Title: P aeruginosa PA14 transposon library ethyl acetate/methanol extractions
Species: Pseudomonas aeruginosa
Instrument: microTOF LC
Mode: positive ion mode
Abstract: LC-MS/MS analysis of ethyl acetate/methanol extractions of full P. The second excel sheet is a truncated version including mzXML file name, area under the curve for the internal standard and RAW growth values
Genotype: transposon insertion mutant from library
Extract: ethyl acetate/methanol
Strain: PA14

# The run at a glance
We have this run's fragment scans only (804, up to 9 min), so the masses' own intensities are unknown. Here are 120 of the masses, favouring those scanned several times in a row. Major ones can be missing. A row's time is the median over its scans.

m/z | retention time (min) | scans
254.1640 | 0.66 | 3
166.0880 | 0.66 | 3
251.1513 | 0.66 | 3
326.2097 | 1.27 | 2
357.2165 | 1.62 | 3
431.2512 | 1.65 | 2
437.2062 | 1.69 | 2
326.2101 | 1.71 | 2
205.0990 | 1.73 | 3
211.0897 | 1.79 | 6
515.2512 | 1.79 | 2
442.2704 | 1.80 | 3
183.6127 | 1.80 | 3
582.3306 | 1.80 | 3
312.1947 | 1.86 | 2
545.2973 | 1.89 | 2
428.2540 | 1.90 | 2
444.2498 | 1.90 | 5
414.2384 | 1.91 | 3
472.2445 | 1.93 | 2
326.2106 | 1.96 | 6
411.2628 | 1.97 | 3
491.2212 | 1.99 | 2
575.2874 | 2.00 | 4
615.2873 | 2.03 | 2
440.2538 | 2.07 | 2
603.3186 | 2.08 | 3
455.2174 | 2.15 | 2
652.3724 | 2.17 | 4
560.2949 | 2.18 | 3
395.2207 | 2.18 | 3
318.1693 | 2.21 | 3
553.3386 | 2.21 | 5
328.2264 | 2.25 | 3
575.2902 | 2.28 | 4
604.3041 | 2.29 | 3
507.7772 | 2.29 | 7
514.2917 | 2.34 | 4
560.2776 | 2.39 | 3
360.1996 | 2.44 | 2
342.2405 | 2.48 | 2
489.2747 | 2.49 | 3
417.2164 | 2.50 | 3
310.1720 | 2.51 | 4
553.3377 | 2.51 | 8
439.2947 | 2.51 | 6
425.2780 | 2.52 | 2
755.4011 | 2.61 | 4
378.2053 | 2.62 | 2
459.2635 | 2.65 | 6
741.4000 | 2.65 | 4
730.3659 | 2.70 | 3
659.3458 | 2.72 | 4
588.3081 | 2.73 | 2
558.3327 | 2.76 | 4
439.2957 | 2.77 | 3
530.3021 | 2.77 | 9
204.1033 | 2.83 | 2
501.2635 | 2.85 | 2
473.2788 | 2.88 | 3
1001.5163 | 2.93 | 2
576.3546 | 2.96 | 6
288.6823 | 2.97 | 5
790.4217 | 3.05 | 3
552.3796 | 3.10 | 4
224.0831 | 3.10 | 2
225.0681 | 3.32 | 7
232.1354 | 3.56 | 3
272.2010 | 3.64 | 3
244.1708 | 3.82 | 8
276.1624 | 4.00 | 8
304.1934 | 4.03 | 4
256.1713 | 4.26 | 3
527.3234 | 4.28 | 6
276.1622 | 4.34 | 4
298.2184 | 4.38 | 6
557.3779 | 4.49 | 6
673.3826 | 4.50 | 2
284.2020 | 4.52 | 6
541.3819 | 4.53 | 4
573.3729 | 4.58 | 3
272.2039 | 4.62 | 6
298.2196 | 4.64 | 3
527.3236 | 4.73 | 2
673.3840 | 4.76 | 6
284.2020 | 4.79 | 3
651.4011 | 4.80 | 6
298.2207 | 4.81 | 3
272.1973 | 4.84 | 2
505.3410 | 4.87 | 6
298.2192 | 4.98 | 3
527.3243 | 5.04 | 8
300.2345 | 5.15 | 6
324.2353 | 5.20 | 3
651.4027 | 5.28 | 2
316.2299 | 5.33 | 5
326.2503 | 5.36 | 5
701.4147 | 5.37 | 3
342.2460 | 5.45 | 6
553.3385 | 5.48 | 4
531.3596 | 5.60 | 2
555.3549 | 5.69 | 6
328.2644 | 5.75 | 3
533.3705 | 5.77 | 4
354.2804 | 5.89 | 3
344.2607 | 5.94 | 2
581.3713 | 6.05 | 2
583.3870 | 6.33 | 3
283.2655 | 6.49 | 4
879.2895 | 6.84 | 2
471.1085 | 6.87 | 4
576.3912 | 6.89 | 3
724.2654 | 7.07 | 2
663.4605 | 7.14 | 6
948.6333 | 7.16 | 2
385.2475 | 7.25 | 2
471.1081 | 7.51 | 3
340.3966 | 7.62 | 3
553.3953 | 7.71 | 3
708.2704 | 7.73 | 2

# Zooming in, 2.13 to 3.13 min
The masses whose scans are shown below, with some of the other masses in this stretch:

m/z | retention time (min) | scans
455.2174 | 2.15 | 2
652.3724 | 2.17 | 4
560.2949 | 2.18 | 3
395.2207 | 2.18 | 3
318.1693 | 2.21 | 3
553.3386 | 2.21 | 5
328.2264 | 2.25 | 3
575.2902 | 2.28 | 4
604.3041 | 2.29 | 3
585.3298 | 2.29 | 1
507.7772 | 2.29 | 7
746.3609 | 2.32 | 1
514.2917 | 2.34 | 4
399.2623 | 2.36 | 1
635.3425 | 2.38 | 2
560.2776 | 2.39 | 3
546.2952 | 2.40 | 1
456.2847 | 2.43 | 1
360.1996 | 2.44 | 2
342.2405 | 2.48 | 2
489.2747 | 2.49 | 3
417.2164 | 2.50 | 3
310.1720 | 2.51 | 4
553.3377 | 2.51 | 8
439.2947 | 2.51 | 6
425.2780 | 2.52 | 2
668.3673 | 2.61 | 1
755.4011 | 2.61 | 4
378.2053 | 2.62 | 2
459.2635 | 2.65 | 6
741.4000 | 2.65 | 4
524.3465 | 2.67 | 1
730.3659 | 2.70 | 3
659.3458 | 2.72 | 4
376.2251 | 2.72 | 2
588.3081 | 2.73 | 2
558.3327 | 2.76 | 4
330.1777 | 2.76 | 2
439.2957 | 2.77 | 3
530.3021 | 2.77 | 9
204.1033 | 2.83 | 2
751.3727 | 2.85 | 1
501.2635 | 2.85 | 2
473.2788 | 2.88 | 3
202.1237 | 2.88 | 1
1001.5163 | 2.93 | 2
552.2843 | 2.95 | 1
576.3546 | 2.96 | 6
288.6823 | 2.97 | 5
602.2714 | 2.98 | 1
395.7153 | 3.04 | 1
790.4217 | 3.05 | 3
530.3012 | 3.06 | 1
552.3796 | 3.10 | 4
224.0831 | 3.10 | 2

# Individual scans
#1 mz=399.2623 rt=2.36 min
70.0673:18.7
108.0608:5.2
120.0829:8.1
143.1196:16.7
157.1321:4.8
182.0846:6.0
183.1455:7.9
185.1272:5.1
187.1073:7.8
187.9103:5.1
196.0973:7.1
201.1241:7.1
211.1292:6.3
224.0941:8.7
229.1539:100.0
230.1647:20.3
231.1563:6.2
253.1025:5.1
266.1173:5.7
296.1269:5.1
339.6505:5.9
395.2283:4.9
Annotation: Ion formula probably C19H35N4O5+. (p = 0.59).
Annotated peaks:
229.1539 C11H21N2O3+
224.0941 C11H14NO4+
211.1292 C7H19N2O5+
201.1241 C9H17N2O3+
196.0973 C10H14NO3+
187.1073 C8H15N2O3+
185.1272 C9H17N2O2+
157.1321 C8H17N2O+
143.1196 C7H15N2O+
Candidates for C19H34N4O5 [M+H]+, with the chance of each:
CCC(C)C(NC(=O)C1CCCN1C(=O)C(NC(=O)C(C)N)C(C)C)C(=O)O (19%)
not listed (81%)

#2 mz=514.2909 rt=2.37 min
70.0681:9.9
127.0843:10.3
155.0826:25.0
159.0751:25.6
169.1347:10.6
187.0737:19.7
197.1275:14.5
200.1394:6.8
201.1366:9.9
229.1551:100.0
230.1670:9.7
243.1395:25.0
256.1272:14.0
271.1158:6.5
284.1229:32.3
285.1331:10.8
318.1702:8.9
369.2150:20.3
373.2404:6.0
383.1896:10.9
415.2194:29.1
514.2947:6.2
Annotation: Ion C23H40N5O8+, likely [M+H]+ of C23H39N5O8; structure open. A better scan would help confirm this. (p = 0.88).
Annotated peaks:
415.2194 C18H31N4O7+ (C5H9NO lost)
383.1896 C17H27N4O6+
373.2404 C17H33N4O5+
318.1702 C18H24NO4+
285.1331 C14H21O6+
243.1395 C16H19O2+
230.1670 C14H20N3+
229.1551 C11H21N2O3+
200.1394 C9H18N3O2+
197.1275 C10H17N2O2+
169.1347 C9H17N2O+
155.0826 C7H11N2O2+

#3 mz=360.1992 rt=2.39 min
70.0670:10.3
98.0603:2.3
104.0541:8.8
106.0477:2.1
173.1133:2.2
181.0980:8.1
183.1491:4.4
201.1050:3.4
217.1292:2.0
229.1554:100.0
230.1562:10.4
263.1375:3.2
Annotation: Ion formula probably C16H30N3O4S+. A better scan would help confirm this. (p = 0.60).
Annotated peaks:
229.1554 C11H21N2O3+
183.1491 C10H19N2O+
181.0980 C9H13N2O2+
104.0541 C4H10NS+
Candidates for C16H29N3O4S [M+H]+, with the chance of each:
Met-Pro-Ile, CCC(C)C(NC(=O)C1CCCN1C(=O)C(N)CCSC)C(=O)O (21%)
Met-Pro-Leu, CSCCC(N)C(=O)N1CCCC1C(=O)NC(CC(C)C)C(=O)O (6%)
CSCCC(N)C(=O)N1CCC(C(=O)NC(C(=O)O)C(C)C)CC1 (3%)
not listed (70%)

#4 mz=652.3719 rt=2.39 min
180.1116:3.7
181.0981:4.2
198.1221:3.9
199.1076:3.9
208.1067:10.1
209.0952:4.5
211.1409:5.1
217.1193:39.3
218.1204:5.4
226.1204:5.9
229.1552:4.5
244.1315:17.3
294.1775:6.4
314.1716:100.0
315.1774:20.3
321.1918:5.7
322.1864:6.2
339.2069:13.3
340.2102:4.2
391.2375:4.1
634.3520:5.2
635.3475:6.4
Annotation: Ion C30H50N7O9+, likely [M+H]+ of C30H49N7O9; structure open. (p = 0.86).
Annotated peaks:
634.3520 C30H48N7O8+ (H2O lost)
391.2375 C20H31N4O4+
294.1775 C10H24N5O5+
229.1552 C11H21N2O3+
211.1409 C6H19N4O4+
209.0952 C15H13O+
181.0981 C9H13N2O2+
Candidates for C30H49N7O9 [M+H]+, with the chance of each:
CC(C)CC(NC(=O)C1CCCN1C(=O)C(N)CCC(N)=O)C(=O)N1CCCC1C(=O)N1CCCC1C(=O)NC(C(=O)O)C(C)O (in silico) (13%)
not listed (87%)

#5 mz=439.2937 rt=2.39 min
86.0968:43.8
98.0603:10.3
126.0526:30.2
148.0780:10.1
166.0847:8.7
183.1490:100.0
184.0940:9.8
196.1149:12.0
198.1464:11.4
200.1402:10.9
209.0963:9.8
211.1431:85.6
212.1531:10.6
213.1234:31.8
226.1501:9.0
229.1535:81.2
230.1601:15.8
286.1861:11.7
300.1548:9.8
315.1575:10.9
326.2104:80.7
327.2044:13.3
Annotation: Ion C22H39N4O5+, likely [M+H]+ of C22H38N4O5; structure open. (p = 0.92). Class: Polypeptides. A better scan would help confirm this.
Annotated peaks:
300.1548 C13H22N3O5+
229.1535 C11H21N2O3+
213.1234 C10H17N2O3+
211.1431 C11H19N2O2+
209.0963 C15H13O+
200.1402 C9H18N3O2+
184.0940 C4H14N3O5+
183.1490 C10H19N2O+
98.0603 C5H8NO+
86.0968 C5H12N+
Candidates for C22H38N4O5 [M+H]+, with the chance of each:
CCC(C)C(N)C(=O)N1CCCC1C(=O)NC(CC(C)C)C(=O)N1CCCC1C(=O)O (in silico) (6%)
CC(C)CC(N)C(=O)N1CCCC1C(=O)NC(CC(C)C)C(=O)N1CCCC1C(=O)O (in silico) (6%)
CCC(C)C(NC(=O)C1CCCN1C(=O)C(N)CC(C)C)C(=O)N1CCCC1C(=O)O (in silico) (4%)
not listed (84%)

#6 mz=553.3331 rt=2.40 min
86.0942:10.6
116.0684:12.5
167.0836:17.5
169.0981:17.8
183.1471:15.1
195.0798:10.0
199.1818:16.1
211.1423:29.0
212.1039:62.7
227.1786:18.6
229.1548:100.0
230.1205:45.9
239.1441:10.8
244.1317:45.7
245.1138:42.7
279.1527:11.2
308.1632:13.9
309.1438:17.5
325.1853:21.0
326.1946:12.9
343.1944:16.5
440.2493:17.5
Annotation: Ion C26H45N6O7+, likely [M+H]+ of C26H44N6O7; structure open. A better scan would help confirm this. (p = 0.85).
Annotated peaks:
308.1632 C15H22N3O4+
279.1527 C11H23N2O6+
229.1548 C11H21N2O3+
227.1786 C17H23+
212.1039 C9H14N3O3+
199.1818 C11H23N2O+
195.0798 C14H11O+
169.0981 C8H13N2O2+
167.0836 C13H11+

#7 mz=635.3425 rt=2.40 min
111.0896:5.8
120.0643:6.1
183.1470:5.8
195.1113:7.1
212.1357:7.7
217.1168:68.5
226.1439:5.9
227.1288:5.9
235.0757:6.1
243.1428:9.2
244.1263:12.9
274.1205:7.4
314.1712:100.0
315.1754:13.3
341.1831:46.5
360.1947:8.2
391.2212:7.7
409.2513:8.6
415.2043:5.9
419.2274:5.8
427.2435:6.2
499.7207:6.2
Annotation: Ion formula probably C30H47N6O9+. A better scan would help confirm this. (p = 0.72).
Annotated peaks:
235.0757 C16H11O2+
226.1439 C12H20NO3+
212.1357 C5H18N5O4+

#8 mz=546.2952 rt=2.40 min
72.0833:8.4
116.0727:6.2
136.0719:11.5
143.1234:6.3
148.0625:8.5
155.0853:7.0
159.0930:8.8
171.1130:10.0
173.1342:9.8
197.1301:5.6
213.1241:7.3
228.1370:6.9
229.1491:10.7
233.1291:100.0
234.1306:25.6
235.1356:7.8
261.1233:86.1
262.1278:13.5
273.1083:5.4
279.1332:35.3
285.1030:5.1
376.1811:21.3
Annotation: Tentatively CC(N)C(=O)NC(C(=O)N1CCCC1C(=O)NC(Cc1ccc(O)cc1)C(=O)N1CCCC1C(=O)O)C(C)C or a related isomer (C27H39N5O7, [M+H]+). (p = 0.59). Class: Polypeptides.
Annotated peaks:
376.1811 C14H26N5O7+
285.1030 C19H13N2O+
279.1332 C14H19N2O4+
273.1083 C11H17N2O6+
261.1233 C14H17N2O3+
233.1291 C13H17N2O2+
228.1370 C15H18NO+
213.1241 C10H17N2O3+
173.1342 C13H17+
171.1130 C8H15N2O2+
159.0930 C10H11N2+
155.0853 C12H11+
148.0625 C6H6N5+
136.0719 C3H10N3O3+

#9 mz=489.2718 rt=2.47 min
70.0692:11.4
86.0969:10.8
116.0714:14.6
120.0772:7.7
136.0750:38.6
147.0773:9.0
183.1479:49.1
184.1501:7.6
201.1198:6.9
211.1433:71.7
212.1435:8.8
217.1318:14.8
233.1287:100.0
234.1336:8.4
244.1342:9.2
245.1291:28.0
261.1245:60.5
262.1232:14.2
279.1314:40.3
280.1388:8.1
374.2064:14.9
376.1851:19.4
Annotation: Ion C25H37N4O6+, likely [M+H]+ of C25H36N4O6; structure open. A better scan would help confirm this. (p = 0.77).
Annotated peaks:
376.1851 C19H26N3O5+
374.2064 C20H28N3O4+
262.1232 C18H16NO+
245.1291 C14H17N2O2+
244.1342 C15H18NO2+
233.1287 C13H17N2O2+
212.1435 C15H18N+
211.1433 C11H19N2O2+
183.1479 C10H19N2O+
147.0773 C5H11N2O3+
136.0750 C8H10NO+
120.0772 C3H10N3O2+
116.0714 C5H10NO2+
86.0969 C5H12N+
Candidates for C25H36N4O6 [M+H]+, with the chance of each:
CC(C)CC(N)C(=O)N1CCCC1C(=O)NC(Cc1ccc(O)cc1)C(=O)N1CCCC1C(=O)O (24%)
CCC(C)C(N)C(=O)N1CCCC1C(=O)NC(Cc1ccc(O)cc1)C(=O)N1CCCC1C(=O)O (in silico) (4%)
not listed (72%)

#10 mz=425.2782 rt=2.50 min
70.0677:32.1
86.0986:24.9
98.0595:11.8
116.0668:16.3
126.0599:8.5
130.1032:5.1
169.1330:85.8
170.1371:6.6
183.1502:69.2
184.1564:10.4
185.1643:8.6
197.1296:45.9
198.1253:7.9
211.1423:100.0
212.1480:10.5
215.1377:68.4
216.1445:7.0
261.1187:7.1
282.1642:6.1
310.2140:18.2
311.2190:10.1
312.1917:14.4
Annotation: Ion C21H37N4O5+, likely [M+H]+ of C21H36N4O5; structure open. A better scan would help confirm this. (p = 0.88).
Annotated peaks:
312.1917 C15H26N3O4+
311.2190 C18H31O4+
310.2140 C16H28N3O3+
261.1187 C9H17N4O5+
215.1377 C10H19N2O3+
197.1296 C10H17N2O2+
185.1643 C10H21N2O+
183.1502 C10H19N2O+
169.1330 C9H17N2O+
98.0595 C5H8NO+
Candidates for C21H36N4O5 [M+H]+, with the chance of each:
CC(C)CC(N)C(=O)N1CCCC1C(=O)NC(C(=O)N1CCCC1C(=O)O)C(C)C (in silico) (12%)
CCC(C)C(N)C(=O)N1CCCC1C(=O)NC(C(=O)N1CCCC1C(=O)O)C(C)C (in silico) (4%)
not listed (84%)

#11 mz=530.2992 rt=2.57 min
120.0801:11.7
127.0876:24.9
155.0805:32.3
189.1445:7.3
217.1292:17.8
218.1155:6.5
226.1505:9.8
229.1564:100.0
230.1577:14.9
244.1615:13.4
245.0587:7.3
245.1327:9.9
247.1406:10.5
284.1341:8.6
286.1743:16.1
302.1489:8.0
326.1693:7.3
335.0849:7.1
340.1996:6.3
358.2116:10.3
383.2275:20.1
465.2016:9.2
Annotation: Ion C27H40N5O6+, likely [M+H]+ of C27H39N5O6; structure open. A better scan would help confirm this. (p = 0.77).
Annotated peaks:
326.1693 C15H24N3O5+
284.1341 C11H18N5O4+
247.1406 C9H19N4O4+
245.1327 C19H17+
245.0587 C17H9O2+
226.1505 C6H20N5O4+
217.1292 C8H17N4O3+
155.0805 C7H11N2O2+
127.0876 C6H11N2O+
120.0801 C8H10N+
Candidates for C27H39N5O6 [M+H]+, with the chance of each:
CCC(C)C(NC(=O)C1CCCN1C(=O)CNC(=O)C1CCCN1C(=O)C(N)Cc1ccccc1)C(=O)O (26%)
CC(C)CC(NC(=O)C1CCCN1C(=O)CNC(=O)C1CCCN1C(=O)C(N)Cc1ccccc1)C(=O)O (in silico) (6%)
CCC(C)C(NC(=O)C1CCCN1C(=O)C(Cc1ccccc1)NC(=O)C1CCCN1C(=O)CN)C(=O)O (3%)
not listed (65%)

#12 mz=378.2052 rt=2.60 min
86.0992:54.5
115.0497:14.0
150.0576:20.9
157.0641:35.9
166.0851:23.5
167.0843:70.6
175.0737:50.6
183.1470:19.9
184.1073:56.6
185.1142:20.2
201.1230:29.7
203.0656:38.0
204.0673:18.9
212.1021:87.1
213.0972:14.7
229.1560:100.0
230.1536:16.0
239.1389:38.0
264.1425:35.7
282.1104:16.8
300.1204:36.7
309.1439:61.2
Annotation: Ion formula probably C19H28N3O5+. A better scan would help confirm this. (p = 0.67).
Annotated peaks:
309.1439 C15H21N2O5+ (C4H7N lost)
300.1204 C17H18NO4+
239.1389 C12H19N2O3+
230.1536 C15H20NO+
212.1021 C9H14N3O3+
203.0656 C7H11N2O5+
201.1230 C9H17N2O3+
184.1073 C8H14N3O2+
183.1470 C10H19N2O+
167.0843 C13H11+
166.0851 C9H12NO2+
157.0641 C11H9O+
115.0497 C4H7N2O2+

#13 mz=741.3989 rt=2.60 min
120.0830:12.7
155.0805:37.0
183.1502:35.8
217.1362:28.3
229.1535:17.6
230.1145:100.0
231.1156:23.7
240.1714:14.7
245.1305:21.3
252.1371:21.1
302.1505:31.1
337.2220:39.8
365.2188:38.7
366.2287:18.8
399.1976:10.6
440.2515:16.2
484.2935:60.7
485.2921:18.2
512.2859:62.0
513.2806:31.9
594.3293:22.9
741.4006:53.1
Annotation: Tentatively CCC(C)C(NC(=O)C1CCCN1C(=O)CNC(=O)C1CCCN1C(=O)C(N)Cc1ccccc1)C(=O)N1CCCC1C(=O)NC(CC(N)=O)C(=O)O or a related isomer (C36H52N8O9, [M+H]+). (p = 0.62).
Annotated peaks:
741.4006 precursor
240.1714 C12H22N3O2+
183.1502 C10H19N2O+

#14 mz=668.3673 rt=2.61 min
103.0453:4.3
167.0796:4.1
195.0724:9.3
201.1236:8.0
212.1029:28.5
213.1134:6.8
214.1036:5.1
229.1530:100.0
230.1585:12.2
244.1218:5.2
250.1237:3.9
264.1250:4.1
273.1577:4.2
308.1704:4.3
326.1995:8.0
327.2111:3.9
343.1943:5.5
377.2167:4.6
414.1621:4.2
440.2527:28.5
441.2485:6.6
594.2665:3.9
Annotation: Ion C30H50N7O10+, likely [M+H]+ of C30H49N7O10; structure open. A better scan would help confirm this. (p = 0.80).
Annotated peaks:
244.1218 C12H14N5O+
229.1530 C11H21N2O3+
212.1029 C9H14N3O3+
201.1236 C9H17N2O3+
195.0724 C4H11N4O5+

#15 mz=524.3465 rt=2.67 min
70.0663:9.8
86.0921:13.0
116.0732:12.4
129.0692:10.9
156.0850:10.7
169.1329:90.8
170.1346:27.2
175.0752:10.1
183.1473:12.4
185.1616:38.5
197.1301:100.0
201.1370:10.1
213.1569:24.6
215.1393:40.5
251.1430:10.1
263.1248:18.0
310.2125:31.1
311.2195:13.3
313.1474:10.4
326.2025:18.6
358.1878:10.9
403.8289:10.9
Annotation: Tentatively CC(C)CC(NC(=O)C(N)C(C)C)C(=O)N1CCCC1C(=O)NC(C(=O)N1CCCC1C(=O)O)C(C)C or a related isomer (C26H45N5O6, [M+H]+). (p = 0.54). Class: Polypeptides. A better scan would help confirm this.
Annotated peaks:
326.2025 C11H28N5O6+
313.1474 C13H21N4O5+
310.2125 C16H28N3O3+
251.1430 C18H19O+
215.1393 C10H19N2O3+
201.1370 C13H17N2+
175.0752 C11H11O2+
169.1329 C9H17N2O+
129.0692 C10H9+
70.0663 C4H8N+

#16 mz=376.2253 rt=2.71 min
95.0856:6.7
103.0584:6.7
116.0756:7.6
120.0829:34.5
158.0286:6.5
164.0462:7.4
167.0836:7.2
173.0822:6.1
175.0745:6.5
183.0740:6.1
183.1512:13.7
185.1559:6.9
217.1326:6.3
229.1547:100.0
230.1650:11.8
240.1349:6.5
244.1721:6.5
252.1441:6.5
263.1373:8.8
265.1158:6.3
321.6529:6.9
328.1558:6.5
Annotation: Ion formula probably C20H30N3O4+. (p = 0.58).
Annotated peaks:
265.1158 C13H17N2O4+
263.1373 C14H19N2O3+
244.1721 C16H22NO+
240.1349 C11H18N3O3+
230.1650 C14H20N3+
229.1547 C11H21N2O3+
217.1326 C13H17N2O+
183.1512 C10H19N2O+
175.0745 C11H11O2+
173.0822 C8H13O4+
167.0836 C13H11+
164.0462 C7H6N3O2+
95.0856 C7H11+
Candidates for C20H29N3O4 [M+H]+, with the chance of each:
Phe-Pro-Ile, CCC(C)C(NC(=O)C1CCCN1C(=O)C(N)Cc1ccccc1)C(=O)O (32%)
CC(C)C(NC(=O)C1CCN(C(=O)C(N)Cc2ccccc2)CC1)C(=O)O (11%)
not listed (57%)

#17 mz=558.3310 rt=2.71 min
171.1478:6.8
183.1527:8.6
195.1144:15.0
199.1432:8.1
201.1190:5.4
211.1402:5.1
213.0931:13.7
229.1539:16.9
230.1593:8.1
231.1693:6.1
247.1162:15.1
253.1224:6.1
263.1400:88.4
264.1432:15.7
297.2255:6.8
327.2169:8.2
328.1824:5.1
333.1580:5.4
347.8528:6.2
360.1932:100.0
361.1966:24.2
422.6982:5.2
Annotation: Likely CC(C)C(N)C(=O)NC(C(=O)N1CCCC1C(=O)N1CCCC1C(=O)NC(Cc1ccccc1)C(=O)O)C(C)C or a close isomer (C29H43N5O6, [M+H]+). A better scan would help confirm this. (p = 0.74).
Annotated peaks:
360.1932 C19H26N3O4+
333.1580 C16H21N4O4+
297.2255 C15H29N4O2+
253.1224 C17H17O2+
231.1693 C11H23N2O3+
229.1539 C11H21N2O3+
213.0931 C14H13O2+
211.1402 C6H19N4O4+
199.1432 C10H19N2O2+
195.1144 C10H15N2O2+

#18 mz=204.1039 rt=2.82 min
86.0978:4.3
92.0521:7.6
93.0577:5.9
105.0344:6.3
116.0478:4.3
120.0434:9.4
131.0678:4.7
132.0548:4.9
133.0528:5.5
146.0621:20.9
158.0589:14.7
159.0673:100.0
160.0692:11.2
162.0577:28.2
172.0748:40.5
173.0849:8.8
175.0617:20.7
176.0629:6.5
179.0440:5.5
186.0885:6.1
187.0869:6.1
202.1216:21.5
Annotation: Probably not a sample metabolite as such: calcium adduct ion, CaC9H19NNa+. (p = 0.77)

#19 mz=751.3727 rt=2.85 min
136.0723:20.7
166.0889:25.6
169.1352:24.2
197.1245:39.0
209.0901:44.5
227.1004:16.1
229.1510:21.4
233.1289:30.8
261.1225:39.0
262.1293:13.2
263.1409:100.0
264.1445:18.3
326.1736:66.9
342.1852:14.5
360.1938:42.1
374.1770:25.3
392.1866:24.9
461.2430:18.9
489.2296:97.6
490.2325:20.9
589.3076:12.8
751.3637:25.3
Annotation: Likely CC(C)C(NC(=O)C1CCCN1C(=O)C(N)Cc1ccc(O)cc1)C(=O)NC(CCC(=O)O)C(=O)N1CCCC1C(=O)NC(Cc1ccccc1)C(=O)O or a close isomer (C38H50N6O10, [M+H]+). (p = 0.76).
Annotated peaks:
751.3637 precursor
261.1225 C14H17N2O3+
233.1289 C13H17N2O2+
197.1245 C5H17N4O4+
169.1352 C9H17N2O+
136.0723 C3H10N3O3+

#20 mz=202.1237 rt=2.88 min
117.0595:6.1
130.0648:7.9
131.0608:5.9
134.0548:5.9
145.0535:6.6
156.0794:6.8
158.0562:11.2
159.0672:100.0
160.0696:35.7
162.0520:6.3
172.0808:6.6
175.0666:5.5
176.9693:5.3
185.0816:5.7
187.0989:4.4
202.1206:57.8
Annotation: Likely 2-butyl-1H-quinolin-4-one, CCCCc1cc(=O)c2ccccc2[nH]1 (C13H15NO, [M+H]+). (p = 0.73).
Annotated peaks:
202.1206 precursor
156.0794 C11H10N+ (C2H6O lost)
130.0648 C9H8N+ (C4H8O lost)
Candidates for C13H15NO [M+H]+, with the chance of each:
2-butyl-1H-quinolin-4-one, CCCCc1cc(=O)c2ccccc2[nH]1 (73%)
2-(2-methylpropyl)-1H-quinolin-4-one, CC(C)Cc1cc(=O)c2ccccc2[nH]1 (3%)
not listed (24%)

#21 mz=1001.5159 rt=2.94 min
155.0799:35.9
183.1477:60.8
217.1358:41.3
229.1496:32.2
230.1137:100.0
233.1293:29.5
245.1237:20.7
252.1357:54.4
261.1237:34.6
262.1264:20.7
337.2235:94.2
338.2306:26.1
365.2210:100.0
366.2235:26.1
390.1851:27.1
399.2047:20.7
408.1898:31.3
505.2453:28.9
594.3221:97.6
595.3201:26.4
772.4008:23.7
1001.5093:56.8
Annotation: Tentatively CCC(C)C(NC(=O)C1CCCN1C(=O)CNC(=O)C1CCCN1C(=O)C(Cc1ccccc1)NC(=O)C1CCCN1C(=O)C(N)Cc1ccc(O)cc1)C(=O)N1CCCC1C(=O)NC(CC(N)=O)C(=O)O or a related isomer (C50H68N10O12, [M+H]+). (p = 0.50).
Annotated peaks:
1001.5093 precursor
233.1293 C13H17N2O2+
217.1358 C13H17N2O+
Candidates for C50H68N10O12 [M+H]+, with the chance of each:
CCC(C)C(NC(=O)C1CCCN1C(=O)CNC(=O)C1CCCN1C(=O)C(Cc1ccccc1)NC(=O)C1CCCN1C(=O)C(N)Cc1ccc(O)cc1)C(=O)N1CCCC1C(=O)NC(CC(N)=O)C(=O)O (38%)
not listed (62%)

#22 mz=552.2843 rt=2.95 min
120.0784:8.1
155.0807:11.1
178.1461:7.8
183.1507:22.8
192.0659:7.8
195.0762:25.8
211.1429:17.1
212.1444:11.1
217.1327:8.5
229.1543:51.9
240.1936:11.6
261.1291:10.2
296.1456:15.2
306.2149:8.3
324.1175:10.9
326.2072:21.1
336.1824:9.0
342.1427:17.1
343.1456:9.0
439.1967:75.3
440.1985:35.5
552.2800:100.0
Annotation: Ion formula probably C27H39N5NaO6+. Another ion of the same compound would help confirm this. (p = 0.67).
Annotated peaks:
552.2800 precursor
212.1444 C15H18N+
192.0659 C10H10NO3+
183.1507 C10H19N2O+

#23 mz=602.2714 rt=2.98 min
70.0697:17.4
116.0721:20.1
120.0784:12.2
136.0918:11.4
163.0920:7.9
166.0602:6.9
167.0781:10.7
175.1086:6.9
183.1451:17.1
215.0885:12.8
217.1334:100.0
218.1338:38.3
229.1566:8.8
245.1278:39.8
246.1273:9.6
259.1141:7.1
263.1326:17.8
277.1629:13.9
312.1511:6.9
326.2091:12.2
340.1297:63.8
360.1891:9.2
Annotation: Ion C29H40N5O7S+, likely [M+H]+ of C29H39N5O7S; structure open. A better scan would help confirm this. (p = 0.75).
Annotated peaks:
245.1278 C14H17N2O2+
217.1334 C13H17N2O+
175.1086 C7H15N2O3+
166.0602 C7H8N3O2+
136.0918 C4H14N3S+
116.0721 C5H10NO2+
Candidates for C29H39N5O7S [M+H]+, with the chance of each:
CSCCC(NC(=O)C1CCC(=O)N1)C(=O)N1CCCC1C(=O)NC(Cc1ccccc1)C(=O)N1CCCC1C(=O)O (in silico) (16%)
not listed (84%)

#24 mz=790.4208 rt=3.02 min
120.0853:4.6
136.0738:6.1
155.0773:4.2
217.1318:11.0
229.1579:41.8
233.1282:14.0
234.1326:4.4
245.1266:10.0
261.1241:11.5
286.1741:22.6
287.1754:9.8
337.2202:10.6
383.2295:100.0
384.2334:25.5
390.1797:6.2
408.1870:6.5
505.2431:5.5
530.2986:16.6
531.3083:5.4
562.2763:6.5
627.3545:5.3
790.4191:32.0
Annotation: Tentatively CCC(C)C(NC(=O)C1CCCN1C(=O)CNC(=O)C1CCCN1C(=O)C(Cc1ccccc1)NC(=O)C1CCCN1C(=O)C(N)Cc1ccc(O)cc1)C(=O)O or a related isomer (C41H55N7O9, [M+H]+). (p = 0.68).
Annotated peaks:
790.4191 precursor
261.1241 C14H17N2O3+
233.1282 C13H17N2O2+
229.1579 C16H21O+

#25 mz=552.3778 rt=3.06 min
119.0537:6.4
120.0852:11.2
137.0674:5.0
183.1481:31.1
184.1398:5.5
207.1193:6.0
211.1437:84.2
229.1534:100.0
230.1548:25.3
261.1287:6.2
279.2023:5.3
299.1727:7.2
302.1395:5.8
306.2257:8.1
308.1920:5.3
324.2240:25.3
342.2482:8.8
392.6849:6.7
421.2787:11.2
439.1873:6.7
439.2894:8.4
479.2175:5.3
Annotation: Ion C28H50N5O6+, likely [M+H]+ of C28H49N5O6; structure open. (p = 0.75).
Annotated peaks:
439.2894 C22H39N4O5+
421.2787 C22H37N4O4+
342.2482 C16H32N5O3+
324.2240 C12H30N5O5+
308.1920 C11H26N5O5+
279.2023 C11H27N4O4+
261.1287 C19H17O+
229.1534 C11H21N2O3+
211.1437 C11H19N2O2+
183.1481 C10H19N2O+
Candidates for C28H49N5O6 [M+H]+, with the chance of each:
CC(C)CC(N)C(=O)N1CCCC1C(=O)NC(CC(C)C)C(=O)N1CCCC1C(=O)NC(CC(C)C)C(=O)O (15%)
CCC(C)C(N)C(=O)N1CCCC1C(=O)NC(C(=O)N1CCCC1C(=O)NC(C(=O)O)C(C)CC)C(C)CC (in silico) (3%)
not listed (82%)

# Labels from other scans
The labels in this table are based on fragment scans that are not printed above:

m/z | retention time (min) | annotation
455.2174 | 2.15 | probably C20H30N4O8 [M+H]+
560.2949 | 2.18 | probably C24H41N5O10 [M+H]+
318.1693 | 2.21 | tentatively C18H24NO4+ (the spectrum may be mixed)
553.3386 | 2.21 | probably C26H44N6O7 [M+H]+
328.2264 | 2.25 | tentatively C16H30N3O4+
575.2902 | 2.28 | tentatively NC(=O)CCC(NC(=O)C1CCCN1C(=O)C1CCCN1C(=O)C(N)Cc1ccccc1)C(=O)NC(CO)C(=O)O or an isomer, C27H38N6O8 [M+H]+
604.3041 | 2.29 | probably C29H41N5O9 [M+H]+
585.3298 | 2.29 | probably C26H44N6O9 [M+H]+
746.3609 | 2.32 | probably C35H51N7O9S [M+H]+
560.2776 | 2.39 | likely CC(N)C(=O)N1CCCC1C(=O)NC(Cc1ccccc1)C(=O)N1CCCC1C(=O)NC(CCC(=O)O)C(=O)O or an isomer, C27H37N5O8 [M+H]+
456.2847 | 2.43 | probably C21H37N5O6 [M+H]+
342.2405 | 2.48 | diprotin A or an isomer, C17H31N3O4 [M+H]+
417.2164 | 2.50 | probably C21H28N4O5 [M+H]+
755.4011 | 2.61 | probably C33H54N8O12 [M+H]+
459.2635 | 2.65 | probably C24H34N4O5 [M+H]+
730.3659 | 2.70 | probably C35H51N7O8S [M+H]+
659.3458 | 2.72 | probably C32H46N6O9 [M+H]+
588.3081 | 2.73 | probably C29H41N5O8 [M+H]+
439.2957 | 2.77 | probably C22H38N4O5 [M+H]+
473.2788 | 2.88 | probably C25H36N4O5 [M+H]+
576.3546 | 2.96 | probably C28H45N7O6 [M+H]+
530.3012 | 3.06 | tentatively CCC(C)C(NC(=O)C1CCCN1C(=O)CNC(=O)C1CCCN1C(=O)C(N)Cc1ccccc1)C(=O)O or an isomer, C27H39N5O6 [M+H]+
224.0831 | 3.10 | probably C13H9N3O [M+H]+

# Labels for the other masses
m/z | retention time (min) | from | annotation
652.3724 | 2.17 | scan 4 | probably C30H49N7O9 [M+H]+
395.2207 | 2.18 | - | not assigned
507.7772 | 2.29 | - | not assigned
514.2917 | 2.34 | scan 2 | probably C23H39N5O8 [M+H]+
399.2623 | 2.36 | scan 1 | tentatively C19H35N4O5+
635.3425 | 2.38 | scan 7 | tentatively C30H47N6O9+
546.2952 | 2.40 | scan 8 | tentatively CC(N)C(=O)NC(C(=O)N1CCCC1C(=O)NC(Cc1ccc(O)cc1)C(=O)N1CCCC1C(=O)O)C(C)C or an isomer, C27H39N5O7 [M+H]+
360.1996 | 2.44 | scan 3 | tentatively C16H30N3O4S+
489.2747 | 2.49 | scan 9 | probably C25H36N4O6 [M+H]+
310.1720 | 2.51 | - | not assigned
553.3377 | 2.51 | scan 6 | probably C26H44N6O7 [M+H]+
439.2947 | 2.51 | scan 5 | probably C22H38N4O5 [M+H]+
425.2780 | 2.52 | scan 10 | probably C21H36N4O5 [M+H]+
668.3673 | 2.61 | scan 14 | probably C30H49N7O10 [M+H]+
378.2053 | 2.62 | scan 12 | tentatively C19H28N3O5+
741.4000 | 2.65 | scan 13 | tentatively CCC(C)C(NC(=O)C1CCCN1C(=O)CNC(=O)C1CCCN1C(=O)C(N)Cc1ccccc1)C(=O)N1CCCC1C(=O)NC(CC(N)=O)C(=O)O or an isomer, C36H52N8O9 [M+H]+
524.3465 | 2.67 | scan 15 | tentatively CC(C)CC(NC(=O)C(N)C(C)C)C(=O)N1CCCC1C(=O)NC(C(=O)N1CCCC1C(=O)O)C(C)C or an isomer, C26H45N5O6 [M+H]+
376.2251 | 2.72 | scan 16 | tentatively C20H30N3O4+
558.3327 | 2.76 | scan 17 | likely CC(C)C(N)C(=O)NC(C(=O)N1CCCC1C(=O)N1CCCC1C(=O)NC(Cc1ccccc1)C(=O)O)C(C)C or an isomer, C29H43N5O6 [M+H]+
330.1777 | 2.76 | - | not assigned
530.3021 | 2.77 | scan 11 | probably C27H39N5O6 [M+H]+
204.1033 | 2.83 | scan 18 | probably a calcium adduct ion
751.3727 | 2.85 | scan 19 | likely CC(C)C(NC(=O)C1CCCN1C(=O)C(N)Cc1ccc(O)cc1)C(=O)NC(CCC(=O)O)C(=O)N1CCCC1C(=O)NC(Cc1ccccc1)C(=O)O or an isomer, C38H50N6O10 [M+H]+
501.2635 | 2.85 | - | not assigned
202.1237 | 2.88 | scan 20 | likely 2-butyl-1H-quinolin-4-one, C13H15NO [M+H]+
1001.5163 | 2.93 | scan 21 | tentatively CCC(C)C(NC(=O)C1CCCN1C(=O)CNC(=O)C1CCCN1C(=O)C(Cc1ccccc1)NC(=O)C1CCCN1C(=O)C(N)Cc1ccc(O)cc1)C(=O)N1CCCC1C(=O)NC(CC(N)=O)C(=O)O or an isomer, C50H68N10O12 [M+H]+
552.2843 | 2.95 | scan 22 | tentatively C27H39N5NaO6+
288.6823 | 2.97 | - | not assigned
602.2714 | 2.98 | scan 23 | probably C29H39N5O7S [M+H]+
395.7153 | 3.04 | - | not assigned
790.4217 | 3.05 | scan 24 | tentatively CCC(C)C(NC(=O)C1CCCN1C(=O)CNC(=O)C1CCCN1C(=O)C(Cc1ccccc1)NC(=O)C1CCCN1C(=O)C(N)Cc1ccc(O)cc1)C(=O)O or an isomer, C41H55N7O9 [M+H]+
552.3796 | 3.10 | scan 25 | probably C28H49N5O6 [M+H]+